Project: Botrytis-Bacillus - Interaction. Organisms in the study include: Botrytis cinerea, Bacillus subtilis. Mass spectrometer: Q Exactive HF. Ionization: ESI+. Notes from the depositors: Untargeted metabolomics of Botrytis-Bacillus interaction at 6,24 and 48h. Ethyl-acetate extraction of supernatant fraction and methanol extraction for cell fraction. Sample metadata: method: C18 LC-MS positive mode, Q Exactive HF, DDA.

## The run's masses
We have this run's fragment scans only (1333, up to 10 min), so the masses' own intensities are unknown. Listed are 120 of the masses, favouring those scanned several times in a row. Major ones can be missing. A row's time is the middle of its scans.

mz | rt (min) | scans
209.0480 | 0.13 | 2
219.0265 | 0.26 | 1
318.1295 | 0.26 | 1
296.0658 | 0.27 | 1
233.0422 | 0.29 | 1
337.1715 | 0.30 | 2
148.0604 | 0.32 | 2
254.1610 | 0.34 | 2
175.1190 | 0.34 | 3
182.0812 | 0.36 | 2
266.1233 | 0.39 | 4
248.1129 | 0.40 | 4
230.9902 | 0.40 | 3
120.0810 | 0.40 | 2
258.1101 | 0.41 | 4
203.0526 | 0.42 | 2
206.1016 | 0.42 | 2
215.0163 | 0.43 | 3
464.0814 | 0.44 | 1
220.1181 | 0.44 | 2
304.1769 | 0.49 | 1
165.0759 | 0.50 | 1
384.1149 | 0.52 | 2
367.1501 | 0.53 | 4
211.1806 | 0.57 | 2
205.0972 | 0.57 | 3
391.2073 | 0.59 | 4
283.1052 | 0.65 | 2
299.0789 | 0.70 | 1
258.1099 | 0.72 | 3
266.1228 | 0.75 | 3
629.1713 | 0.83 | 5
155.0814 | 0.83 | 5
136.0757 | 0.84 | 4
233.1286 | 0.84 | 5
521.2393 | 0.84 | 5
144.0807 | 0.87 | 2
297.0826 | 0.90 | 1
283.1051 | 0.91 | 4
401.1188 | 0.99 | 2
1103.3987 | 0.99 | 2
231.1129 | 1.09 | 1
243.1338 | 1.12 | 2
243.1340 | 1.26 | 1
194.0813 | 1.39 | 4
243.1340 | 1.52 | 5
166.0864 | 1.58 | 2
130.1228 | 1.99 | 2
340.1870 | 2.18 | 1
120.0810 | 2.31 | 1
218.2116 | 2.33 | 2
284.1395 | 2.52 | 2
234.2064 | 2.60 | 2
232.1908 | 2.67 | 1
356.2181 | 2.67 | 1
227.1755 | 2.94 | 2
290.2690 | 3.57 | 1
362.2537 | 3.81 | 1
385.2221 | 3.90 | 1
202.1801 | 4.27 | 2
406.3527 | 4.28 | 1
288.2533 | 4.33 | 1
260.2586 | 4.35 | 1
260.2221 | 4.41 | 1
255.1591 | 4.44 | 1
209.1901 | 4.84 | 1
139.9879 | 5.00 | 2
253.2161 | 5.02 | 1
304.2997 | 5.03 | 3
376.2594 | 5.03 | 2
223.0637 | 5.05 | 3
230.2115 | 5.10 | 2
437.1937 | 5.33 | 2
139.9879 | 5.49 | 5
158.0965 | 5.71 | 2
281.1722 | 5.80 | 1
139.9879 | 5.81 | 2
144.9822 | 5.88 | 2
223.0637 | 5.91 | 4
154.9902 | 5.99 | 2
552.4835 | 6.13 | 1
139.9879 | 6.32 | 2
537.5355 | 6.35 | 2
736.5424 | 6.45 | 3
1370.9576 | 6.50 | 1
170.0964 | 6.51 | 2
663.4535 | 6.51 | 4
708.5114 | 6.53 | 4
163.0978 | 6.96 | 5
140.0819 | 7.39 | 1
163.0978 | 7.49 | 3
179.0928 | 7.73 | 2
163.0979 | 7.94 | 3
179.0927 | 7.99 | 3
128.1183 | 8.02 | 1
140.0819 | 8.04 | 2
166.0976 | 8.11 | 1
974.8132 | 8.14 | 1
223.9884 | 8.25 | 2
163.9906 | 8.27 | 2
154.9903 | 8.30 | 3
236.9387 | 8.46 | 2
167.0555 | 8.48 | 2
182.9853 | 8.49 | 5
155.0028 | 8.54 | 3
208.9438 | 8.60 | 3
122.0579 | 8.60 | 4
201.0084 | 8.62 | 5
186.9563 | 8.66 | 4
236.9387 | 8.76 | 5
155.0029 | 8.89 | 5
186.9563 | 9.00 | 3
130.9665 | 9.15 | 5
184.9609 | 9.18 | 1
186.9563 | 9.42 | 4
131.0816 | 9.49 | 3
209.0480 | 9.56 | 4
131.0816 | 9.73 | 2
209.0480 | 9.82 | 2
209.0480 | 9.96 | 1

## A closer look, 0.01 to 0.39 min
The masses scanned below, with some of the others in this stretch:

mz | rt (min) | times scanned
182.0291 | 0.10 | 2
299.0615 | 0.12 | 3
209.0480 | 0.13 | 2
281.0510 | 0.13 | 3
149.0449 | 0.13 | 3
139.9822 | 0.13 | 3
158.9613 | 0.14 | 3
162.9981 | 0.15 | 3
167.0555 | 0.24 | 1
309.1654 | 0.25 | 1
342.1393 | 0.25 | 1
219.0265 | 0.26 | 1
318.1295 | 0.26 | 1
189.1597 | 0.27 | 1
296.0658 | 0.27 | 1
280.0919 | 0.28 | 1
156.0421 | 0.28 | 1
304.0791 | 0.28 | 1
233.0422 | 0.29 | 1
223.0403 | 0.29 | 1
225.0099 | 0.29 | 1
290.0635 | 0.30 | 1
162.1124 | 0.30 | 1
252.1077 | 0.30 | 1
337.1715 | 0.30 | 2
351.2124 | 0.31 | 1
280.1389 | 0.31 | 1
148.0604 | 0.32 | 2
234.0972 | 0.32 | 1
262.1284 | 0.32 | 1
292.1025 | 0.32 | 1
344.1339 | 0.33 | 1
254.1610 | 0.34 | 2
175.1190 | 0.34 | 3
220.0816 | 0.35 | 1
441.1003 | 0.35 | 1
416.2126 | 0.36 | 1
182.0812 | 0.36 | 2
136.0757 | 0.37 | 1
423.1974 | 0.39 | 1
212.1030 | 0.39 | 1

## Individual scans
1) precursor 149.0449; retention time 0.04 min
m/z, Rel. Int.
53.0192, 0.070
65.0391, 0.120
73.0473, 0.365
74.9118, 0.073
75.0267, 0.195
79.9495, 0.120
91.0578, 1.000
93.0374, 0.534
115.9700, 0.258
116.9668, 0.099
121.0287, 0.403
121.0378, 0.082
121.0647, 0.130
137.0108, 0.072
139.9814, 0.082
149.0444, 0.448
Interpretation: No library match. Formula: undetermined.

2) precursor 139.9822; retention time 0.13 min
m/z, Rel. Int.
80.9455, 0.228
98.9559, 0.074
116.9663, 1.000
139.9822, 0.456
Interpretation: Reads as inorganic or metal-containing ion.

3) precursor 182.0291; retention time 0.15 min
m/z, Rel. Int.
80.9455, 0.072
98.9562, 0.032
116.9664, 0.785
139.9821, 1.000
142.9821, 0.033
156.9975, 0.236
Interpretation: Reads as inorganic or metal-containing ion.

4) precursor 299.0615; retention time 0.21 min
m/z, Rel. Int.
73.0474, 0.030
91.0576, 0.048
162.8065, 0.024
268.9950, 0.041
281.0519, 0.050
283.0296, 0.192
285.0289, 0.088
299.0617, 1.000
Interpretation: Reads as metal adduct ion.

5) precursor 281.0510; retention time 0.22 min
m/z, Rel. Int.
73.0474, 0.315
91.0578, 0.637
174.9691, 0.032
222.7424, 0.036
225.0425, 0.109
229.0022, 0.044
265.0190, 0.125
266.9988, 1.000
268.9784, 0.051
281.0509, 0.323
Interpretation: Reads as siloxane background ion.

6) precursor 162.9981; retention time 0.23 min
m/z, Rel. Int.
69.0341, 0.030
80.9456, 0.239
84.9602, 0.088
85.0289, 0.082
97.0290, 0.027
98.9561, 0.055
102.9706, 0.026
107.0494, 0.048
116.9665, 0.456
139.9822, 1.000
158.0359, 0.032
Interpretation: Reads as inorganic or metal-containing ion.

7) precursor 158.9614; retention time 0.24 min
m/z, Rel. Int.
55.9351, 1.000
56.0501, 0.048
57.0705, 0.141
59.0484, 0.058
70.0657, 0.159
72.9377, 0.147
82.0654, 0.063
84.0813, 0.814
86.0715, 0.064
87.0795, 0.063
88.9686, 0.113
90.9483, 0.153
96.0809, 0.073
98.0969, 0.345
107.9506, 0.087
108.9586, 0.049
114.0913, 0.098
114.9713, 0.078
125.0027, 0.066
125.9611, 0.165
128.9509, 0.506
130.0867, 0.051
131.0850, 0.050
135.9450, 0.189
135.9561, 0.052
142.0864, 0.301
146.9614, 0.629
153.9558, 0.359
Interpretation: Reads as salt cluster ion.

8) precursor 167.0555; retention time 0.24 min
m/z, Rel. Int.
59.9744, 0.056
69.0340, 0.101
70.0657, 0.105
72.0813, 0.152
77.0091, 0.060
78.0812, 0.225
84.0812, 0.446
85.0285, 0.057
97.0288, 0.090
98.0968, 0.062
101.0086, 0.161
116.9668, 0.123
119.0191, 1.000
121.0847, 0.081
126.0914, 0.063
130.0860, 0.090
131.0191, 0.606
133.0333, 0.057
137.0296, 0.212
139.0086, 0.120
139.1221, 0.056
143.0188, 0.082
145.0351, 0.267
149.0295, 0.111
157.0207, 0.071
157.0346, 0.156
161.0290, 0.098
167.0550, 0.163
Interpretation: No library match. Formula: undetermined.

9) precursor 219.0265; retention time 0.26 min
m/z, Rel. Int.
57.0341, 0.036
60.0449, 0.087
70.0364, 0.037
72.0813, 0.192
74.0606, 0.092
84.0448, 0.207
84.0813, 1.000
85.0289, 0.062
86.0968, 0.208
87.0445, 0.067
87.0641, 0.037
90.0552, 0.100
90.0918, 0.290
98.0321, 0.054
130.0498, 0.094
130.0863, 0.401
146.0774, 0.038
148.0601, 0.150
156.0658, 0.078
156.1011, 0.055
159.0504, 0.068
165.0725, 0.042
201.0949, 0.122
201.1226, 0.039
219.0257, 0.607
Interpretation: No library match. Formula: undetermined. By mass alone: 130.0498 C5H8NO3+, 90.0552 C3H8NO2+, 85.0289 C4H5O2+, 84.0448 C4H6NO+, 74.0606 C3H8NO+, 60.0449 C2H6NO+. Possible markers: 84.0448 (glutamate or glutamine fragment).

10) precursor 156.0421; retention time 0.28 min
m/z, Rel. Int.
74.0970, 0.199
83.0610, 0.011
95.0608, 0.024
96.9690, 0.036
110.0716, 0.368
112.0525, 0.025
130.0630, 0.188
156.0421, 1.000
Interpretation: Composition C8H7NNaO+; not identified further. Another ion of the same compound would help confirm this.

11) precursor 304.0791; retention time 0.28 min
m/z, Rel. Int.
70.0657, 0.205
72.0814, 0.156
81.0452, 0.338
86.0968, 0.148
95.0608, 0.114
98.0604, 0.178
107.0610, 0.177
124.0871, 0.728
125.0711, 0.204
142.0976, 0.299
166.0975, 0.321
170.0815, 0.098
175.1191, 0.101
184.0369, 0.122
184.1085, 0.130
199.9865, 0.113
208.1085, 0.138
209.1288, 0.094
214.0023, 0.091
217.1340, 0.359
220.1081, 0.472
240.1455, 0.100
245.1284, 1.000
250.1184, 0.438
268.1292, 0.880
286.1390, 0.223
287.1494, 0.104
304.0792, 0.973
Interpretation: Ion formula probably C13H15NNaO6+. Another ion of the same compound would help confirm this. Some main peaks are unassigned, so the spectrum may be mixed.

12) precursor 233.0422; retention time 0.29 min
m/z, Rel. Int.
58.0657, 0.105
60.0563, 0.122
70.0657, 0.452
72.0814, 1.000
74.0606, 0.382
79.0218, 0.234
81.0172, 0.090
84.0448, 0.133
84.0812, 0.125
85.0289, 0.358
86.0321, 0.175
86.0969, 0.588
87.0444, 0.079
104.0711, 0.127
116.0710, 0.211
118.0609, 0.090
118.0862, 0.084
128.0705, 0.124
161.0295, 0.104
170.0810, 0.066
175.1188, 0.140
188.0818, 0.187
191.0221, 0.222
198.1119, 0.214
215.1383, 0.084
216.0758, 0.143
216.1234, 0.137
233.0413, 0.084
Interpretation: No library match. Formula: undetermined. By mass alone: 128.0705 C6H10NO2+, 116.0710 C5H10NO2+, 104.0711 C4H10NO2+, 87.0444 C4H7O2+, 85.0289 C4H5O2+, 84.0812 C5H10N+, 84.0448 C4H6NO+, 74.0606 C3H8NO+, 72.0814 C4H10N+.

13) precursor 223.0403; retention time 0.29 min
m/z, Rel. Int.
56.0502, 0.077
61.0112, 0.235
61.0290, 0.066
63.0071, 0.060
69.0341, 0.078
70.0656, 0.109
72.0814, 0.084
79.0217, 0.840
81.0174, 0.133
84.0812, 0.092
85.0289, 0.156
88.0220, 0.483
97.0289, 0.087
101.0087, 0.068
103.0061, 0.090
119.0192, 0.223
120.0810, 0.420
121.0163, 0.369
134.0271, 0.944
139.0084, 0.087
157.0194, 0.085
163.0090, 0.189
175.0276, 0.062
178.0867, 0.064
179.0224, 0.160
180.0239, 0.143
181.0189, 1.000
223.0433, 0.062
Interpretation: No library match. Formula: undetermined. By mass alone: 97.0289 C5H5O2+, 85.0289 C4H5O2+, 84.0812 C5H10N+, 72.0814 C4H10N+, 70.0656 C4H8N+, 69.0341 C4H5O+.

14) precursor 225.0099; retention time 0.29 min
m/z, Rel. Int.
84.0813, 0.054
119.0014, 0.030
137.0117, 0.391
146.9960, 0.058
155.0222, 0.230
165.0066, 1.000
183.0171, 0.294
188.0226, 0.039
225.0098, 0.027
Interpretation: Ion formula probably C7H10KN2O2S+.
Peaks: m/z 225.0098 C7H10KN2O2S+ precursor | m/z 165.0066 C5H6KN2O2+ (C2H4S lost) | m/z 155.0222 C4H8KN2O2+ (C3H2S lost) | m/z 146.9960 C5H4KN2O+ (C2H6OS lost) | m/z 137.0117 C4H6KN2O+ (C3H4OS lost) | m/z 84.0813 C5H10N+ (C2KNO2S lost)

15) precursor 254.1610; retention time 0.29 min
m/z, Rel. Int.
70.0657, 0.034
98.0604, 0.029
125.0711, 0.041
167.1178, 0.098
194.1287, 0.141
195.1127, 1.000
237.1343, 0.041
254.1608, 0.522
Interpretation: [M+H]+ of C11H19N5O2; a weak lead is Verpacamide A, NC(N)=NCCCC1NC(=O)C2CCCN2C1=O or something close to it. Likely class: Carboxylic acids and derivatives.
Peaks: m/z 254.1608 C11H20N5O2+ precursor | m/z 237.1343 C11H17N4O2+ (NH3 lost) | m/z 195.1127 C10H15N2O2+ (CH5N3 lost) | m/z 194.1287 C10H16N3O+ (CH4N2O lost) | m/z 167.1178 C9H15N2O+ (C2H5N3O lost) | m/z 125.0711 C6H9N2O+ (C5H11N3O lost)

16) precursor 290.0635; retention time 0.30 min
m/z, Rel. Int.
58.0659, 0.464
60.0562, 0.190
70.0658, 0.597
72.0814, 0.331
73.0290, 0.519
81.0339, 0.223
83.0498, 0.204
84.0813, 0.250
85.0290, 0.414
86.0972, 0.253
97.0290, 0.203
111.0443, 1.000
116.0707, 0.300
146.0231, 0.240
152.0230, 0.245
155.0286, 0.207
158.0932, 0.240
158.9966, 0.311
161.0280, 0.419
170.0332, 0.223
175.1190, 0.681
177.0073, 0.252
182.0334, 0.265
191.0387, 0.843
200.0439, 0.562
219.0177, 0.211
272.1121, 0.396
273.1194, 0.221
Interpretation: Likely formula C9H17NO7 ([M+K]+, ion C9H17KNO7+). Another ion of the same compound would help confirm this.
Peaks: m/z 116.0707 C5H10NO2+ (C4H7KO5 lost) | m/z 111.0443 C6H7O2+ | m/z 97.0290 C5H5O2+ | m/z 86.0972 C5H12N+ | m/z 85.0290 C4H5O2+ | m/z 84.0813 C5H10N+ | m/z 83.0498 C5H7O+ | m/z 81.0339 C5H5O+ | m/z 73.0290 C3H5O2+ | m/z 72.0814 C4H10N+ | m/z 70.0658 C4H8N+ | m/z 58.0659 C3H8N+

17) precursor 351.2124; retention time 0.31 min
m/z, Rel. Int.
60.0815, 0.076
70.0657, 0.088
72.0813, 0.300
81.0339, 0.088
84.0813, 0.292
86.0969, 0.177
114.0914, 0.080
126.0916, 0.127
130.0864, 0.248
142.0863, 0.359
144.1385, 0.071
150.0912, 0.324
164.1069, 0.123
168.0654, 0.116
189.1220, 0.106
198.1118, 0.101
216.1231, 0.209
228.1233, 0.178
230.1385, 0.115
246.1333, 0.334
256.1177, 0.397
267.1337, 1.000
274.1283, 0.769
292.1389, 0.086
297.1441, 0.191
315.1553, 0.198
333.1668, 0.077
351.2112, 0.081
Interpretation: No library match. Tentative formulas, best first: C15H31N2O7+ 0.28. By mass alone: 150.0912 C9H12NO+, 144.1385 C8H18NO+, 142.0863 C7H12NO2+, 130.0864 C6H12NO2+, 126.0916 C7H12NO+, 114.0914 C6H12NO+, 86.0969 C5H12N+, 84.0813 C5H10N+, 81.0339 C5H5O+, 72.0813 C4H10N+, 70.0657 C4H8N+. Possible markers: 86.0969 (leucine or isoleucine immonium), 84.0813 (lysine or pipecolate immonium).

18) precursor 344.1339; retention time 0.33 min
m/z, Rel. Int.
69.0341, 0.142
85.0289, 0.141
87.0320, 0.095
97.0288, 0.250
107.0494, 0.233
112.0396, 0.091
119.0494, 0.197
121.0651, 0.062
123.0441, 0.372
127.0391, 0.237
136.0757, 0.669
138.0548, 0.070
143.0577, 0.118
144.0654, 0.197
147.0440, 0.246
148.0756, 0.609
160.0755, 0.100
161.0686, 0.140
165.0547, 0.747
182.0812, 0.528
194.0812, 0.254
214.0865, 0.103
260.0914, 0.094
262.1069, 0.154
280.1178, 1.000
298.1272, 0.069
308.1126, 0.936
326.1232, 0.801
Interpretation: Likely formula C15H21NO8 ([M+H]+, ion C15H22NO8+). Likely class: Carboxylic acids and derivatives.
Structure candidates for C15H21NO8 [M+H]+, most likely first: N-(1-deoxy-fructopyranos-1-yl)-tyrosine betaine, O=C(O)C(Cc1ccc(O)cc1)NCC1(O)OCC(O)C(O)C1O, p=0.18 | N-Fructosyl tyrosine, O=C(O)C(Cc1ccc(O)cc1)NCC1(O)OC(CO)C(O)C1O, p=0.17 | O=C(O)C(Cc1ccc(O)cc1)NCC(=O)C(O)C(O)C(O)CO, p=0.03 | other, p=0.62
Peaks: m/z 326.1232 C15H20NO7+ (H2O lost) | m/z 308.1126 C15H18NO6+ (2 H2O lost) | m/z 280.1178 C14H18NO5+ (CH2O2 + H2O lost) | m/z 262.1069 C14H16NO4+ | m/z 260.0914 C14H14NO4+ | m/z 214.0865 C13H12NO2+ | m/z 194.0812 C10H12NO3+ (C5H10O5 lost) | m/z 182.0812 C9H12NO3+ (C6H10O5 lost) | m/z 165.0547 C9H9O3+ (C6H13NO5 lost) | m/z 160.0755 C10H10NO+ (C5H12O7 lost) | m/z 148.0756 C9H10NO+ (C6H12O7 lost) | m/z 147.0440 C9H7O2+ (C6H15NO6 lost) | m/z 144.0654 C6H10NO3+ | m/z 138.0548 C7H8NO2+ | m/z 136.0757 C8H10NO+ | m/z 127.0391 C6H7O3+ | m/z 123.0441 C7H7O2+ | m/z 121.0651 C8H9O+ | m/z 119.0494 C8H7O+ | m/z 112.0396 C5H6NO2+ | m/z 107.0494 C7H7O+ | m/z 97.0288 C5H5O2+ | m/z 85.0289 C4H5O2+ | m/z 69.0341 C4H5O+

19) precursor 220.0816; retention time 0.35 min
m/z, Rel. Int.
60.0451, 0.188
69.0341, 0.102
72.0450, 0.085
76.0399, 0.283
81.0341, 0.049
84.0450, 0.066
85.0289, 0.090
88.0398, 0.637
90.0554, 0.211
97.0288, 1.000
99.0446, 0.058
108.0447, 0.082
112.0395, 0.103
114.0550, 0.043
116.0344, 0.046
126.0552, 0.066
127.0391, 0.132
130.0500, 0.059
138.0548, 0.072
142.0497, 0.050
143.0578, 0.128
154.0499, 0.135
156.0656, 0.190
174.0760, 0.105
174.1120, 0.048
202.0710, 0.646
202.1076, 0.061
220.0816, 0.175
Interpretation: Composition C8H14NO6+; not identified further. Likely class: Carboxylic acids and derivatives.
Peaks: m/z 220.0816 C8H14NO6+ precursor | m/z 202.0710 C8H12NO5+ (H2O lost) | m/z 174.0760 C7H12NO4+ (CH2O2 lost) | m/z 156.0656 C7H10NO3+ (CH2O2 + H2O lost) | m/z 154.0499 C7H8NO3+ | m/z 142.0497 C6H8NO3+ (C2H6O3 lost) | m/z 138.0548 C7H8NO2+ | m/z 130.0500 C5H8NO3+ (C3H6O3 lost) | m/z 127.0391 C6H7O3+ (C2H7NO3 lost) | m/z 126.0552 C6H8NO2+ (C2H6O4 lost) | m/z 116.0344 C4H6NO3+ (C4H8O3 lost) | m/z 114.0550 C5H8NO2+ (C3H6O4 lost) | m/z 112.0395 C5H6NO2+ (C3H8O4 lost) | m/z 108.0447 C6H6NO+ | m/z 99.0446 C5H7O2+ (C3H7NO4 lost) | m/z 97.0288 C5H5O2+ (C3H9NO4 lost) | m/z 90.0554 C3H8NO2+ (C5H6O4 lost) | m/z 88.0398 C3H6NO2+ (C5H8O4 lost) | m/z 85.0289 C4H5O2+ (C4H9NO4 lost) | m/z 84.0450 C4H6NO+ (C4H8O5 lost) | m/z 81.0341 C5H5O+ (C3H9NO5 lost) | m/z 76.0399 C2H6NO2+ (C6H8O4 lost) | m/z 72.0450 C3H6NO+ (C5H8O5 lost) | m/z 69.0341 C4H5O+ (C4H9NO5 lost) | m/z 60.0451 C2H6NO+ (C6H8O5 lost)

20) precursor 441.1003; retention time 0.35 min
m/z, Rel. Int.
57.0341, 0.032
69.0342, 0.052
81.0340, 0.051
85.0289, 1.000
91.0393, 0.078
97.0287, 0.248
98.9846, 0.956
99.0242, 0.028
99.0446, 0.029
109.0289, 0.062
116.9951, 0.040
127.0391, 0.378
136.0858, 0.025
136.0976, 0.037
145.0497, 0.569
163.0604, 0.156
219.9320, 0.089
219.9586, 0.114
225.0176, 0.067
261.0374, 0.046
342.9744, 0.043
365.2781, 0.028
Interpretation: Likely formula C12H25O15P ([M+H]+, ion C12H26O15P+).
Peaks: m/z 261.0374 C6H14O9P+ (C6H12O6 lost) | m/z 163.0604 C6H11O5+ | m/z 145.0497 C6H9O4+ | m/z 127.0391 C6H7O3+ | m/z 109.0289 C6H5O2+ | m/z 98.9846 H4O4P+ | m/z 97.0287 C5H5O2+ | m/z 91.0393 C3H7O3+ | m/z 85.0289 C4H5O2+ | m/z 81.0340 C5H5O+ | m/z 69.0342 C4H5O+

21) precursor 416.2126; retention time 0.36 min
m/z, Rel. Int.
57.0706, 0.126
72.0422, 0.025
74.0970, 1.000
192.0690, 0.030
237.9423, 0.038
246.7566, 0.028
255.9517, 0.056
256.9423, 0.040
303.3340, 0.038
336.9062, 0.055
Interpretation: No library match. Tentative formulas, best first: C16H34NO11+ 0.12. By mass alone: 74.0970 C4H12N+.

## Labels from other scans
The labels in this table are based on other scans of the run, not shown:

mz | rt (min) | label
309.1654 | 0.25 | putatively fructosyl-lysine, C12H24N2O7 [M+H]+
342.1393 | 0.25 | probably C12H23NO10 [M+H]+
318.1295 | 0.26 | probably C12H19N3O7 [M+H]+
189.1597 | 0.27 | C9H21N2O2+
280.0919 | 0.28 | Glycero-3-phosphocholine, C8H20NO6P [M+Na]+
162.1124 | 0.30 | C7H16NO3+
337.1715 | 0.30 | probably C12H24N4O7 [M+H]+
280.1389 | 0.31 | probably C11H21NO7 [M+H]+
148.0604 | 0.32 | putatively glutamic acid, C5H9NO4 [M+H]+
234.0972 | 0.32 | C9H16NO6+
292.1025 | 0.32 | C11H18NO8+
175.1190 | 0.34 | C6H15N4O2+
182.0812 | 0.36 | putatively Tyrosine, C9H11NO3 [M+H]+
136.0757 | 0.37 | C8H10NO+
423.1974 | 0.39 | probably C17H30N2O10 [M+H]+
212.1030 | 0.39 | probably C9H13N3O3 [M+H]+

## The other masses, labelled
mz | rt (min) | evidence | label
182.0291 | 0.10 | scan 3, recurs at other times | probably an inorganic or metal-containing ion (perhaps background, or a peak's tail)
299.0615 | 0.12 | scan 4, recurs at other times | probably a metal adduct ion (perhaps background, or a peak's tail)
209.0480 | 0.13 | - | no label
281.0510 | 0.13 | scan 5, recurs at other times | probably a siloxane background ion (perhaps background, or a peak's tail)
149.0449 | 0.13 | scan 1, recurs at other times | no label (perhaps background, or a peak's tail)
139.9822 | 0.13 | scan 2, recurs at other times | probably an inorganic or metal-containing ion (perhaps background, or a peak's tail)
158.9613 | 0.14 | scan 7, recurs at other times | probably a salt cluster ion (perhaps background, or a peak's tail)
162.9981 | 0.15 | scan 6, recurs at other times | probably an inorganic or metal-containing ion (perhaps background, or a peak's tail)
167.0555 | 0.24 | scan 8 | no label
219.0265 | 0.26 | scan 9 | no label
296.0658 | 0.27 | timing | probably [M+K]+ of the molecule that gives 280.0919 (Glycero-3-phosphocholine)
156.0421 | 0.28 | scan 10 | probably C8H7NNaO+
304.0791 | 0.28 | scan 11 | tentatively C13H15NNaO6+ (the spectrum may be mixed)
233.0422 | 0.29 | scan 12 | no label
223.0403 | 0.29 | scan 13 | no label
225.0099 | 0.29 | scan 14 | tentatively C7H10KN2O2S+
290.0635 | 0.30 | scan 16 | probably C9H17NO7 [M+K]+
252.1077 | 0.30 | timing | probably [M+H]+ of the molecule that gives 290.0635 (C9H17NO7)
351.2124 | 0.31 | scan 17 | no label
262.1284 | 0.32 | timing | probably [M+H-H2O]+ of the molecule that gives 280.1389 (C11H21NO7)
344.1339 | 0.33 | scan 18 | probably C15H21NO8 [M+H]+
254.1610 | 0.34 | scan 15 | tentatively Verpacamide A or an isomer, C11H19N5O2 [M+H]+
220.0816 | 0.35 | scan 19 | C8H14NO6+
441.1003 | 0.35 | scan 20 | probably C12H25O15P [M+H]+
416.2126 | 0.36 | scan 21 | no label

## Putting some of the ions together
- At 0.28 min, 2 masses probably come from one molecule, Glycero-3-phosphocholine (C8H20NO6P): 280.0919 [M+Na]+ and 296.0658 [M+K]+.
- At 0.30 min, 2 masses probably come from one molecule, C9H17NO7: 290.0635 [M+K]+ and 252.1077 [M+H]+.
- At 0.31 min, 2 masses probably come from one molecule, C11H21NO7: 280.1389 [M+H]+ and 262.1284 [M+H-H2O]+.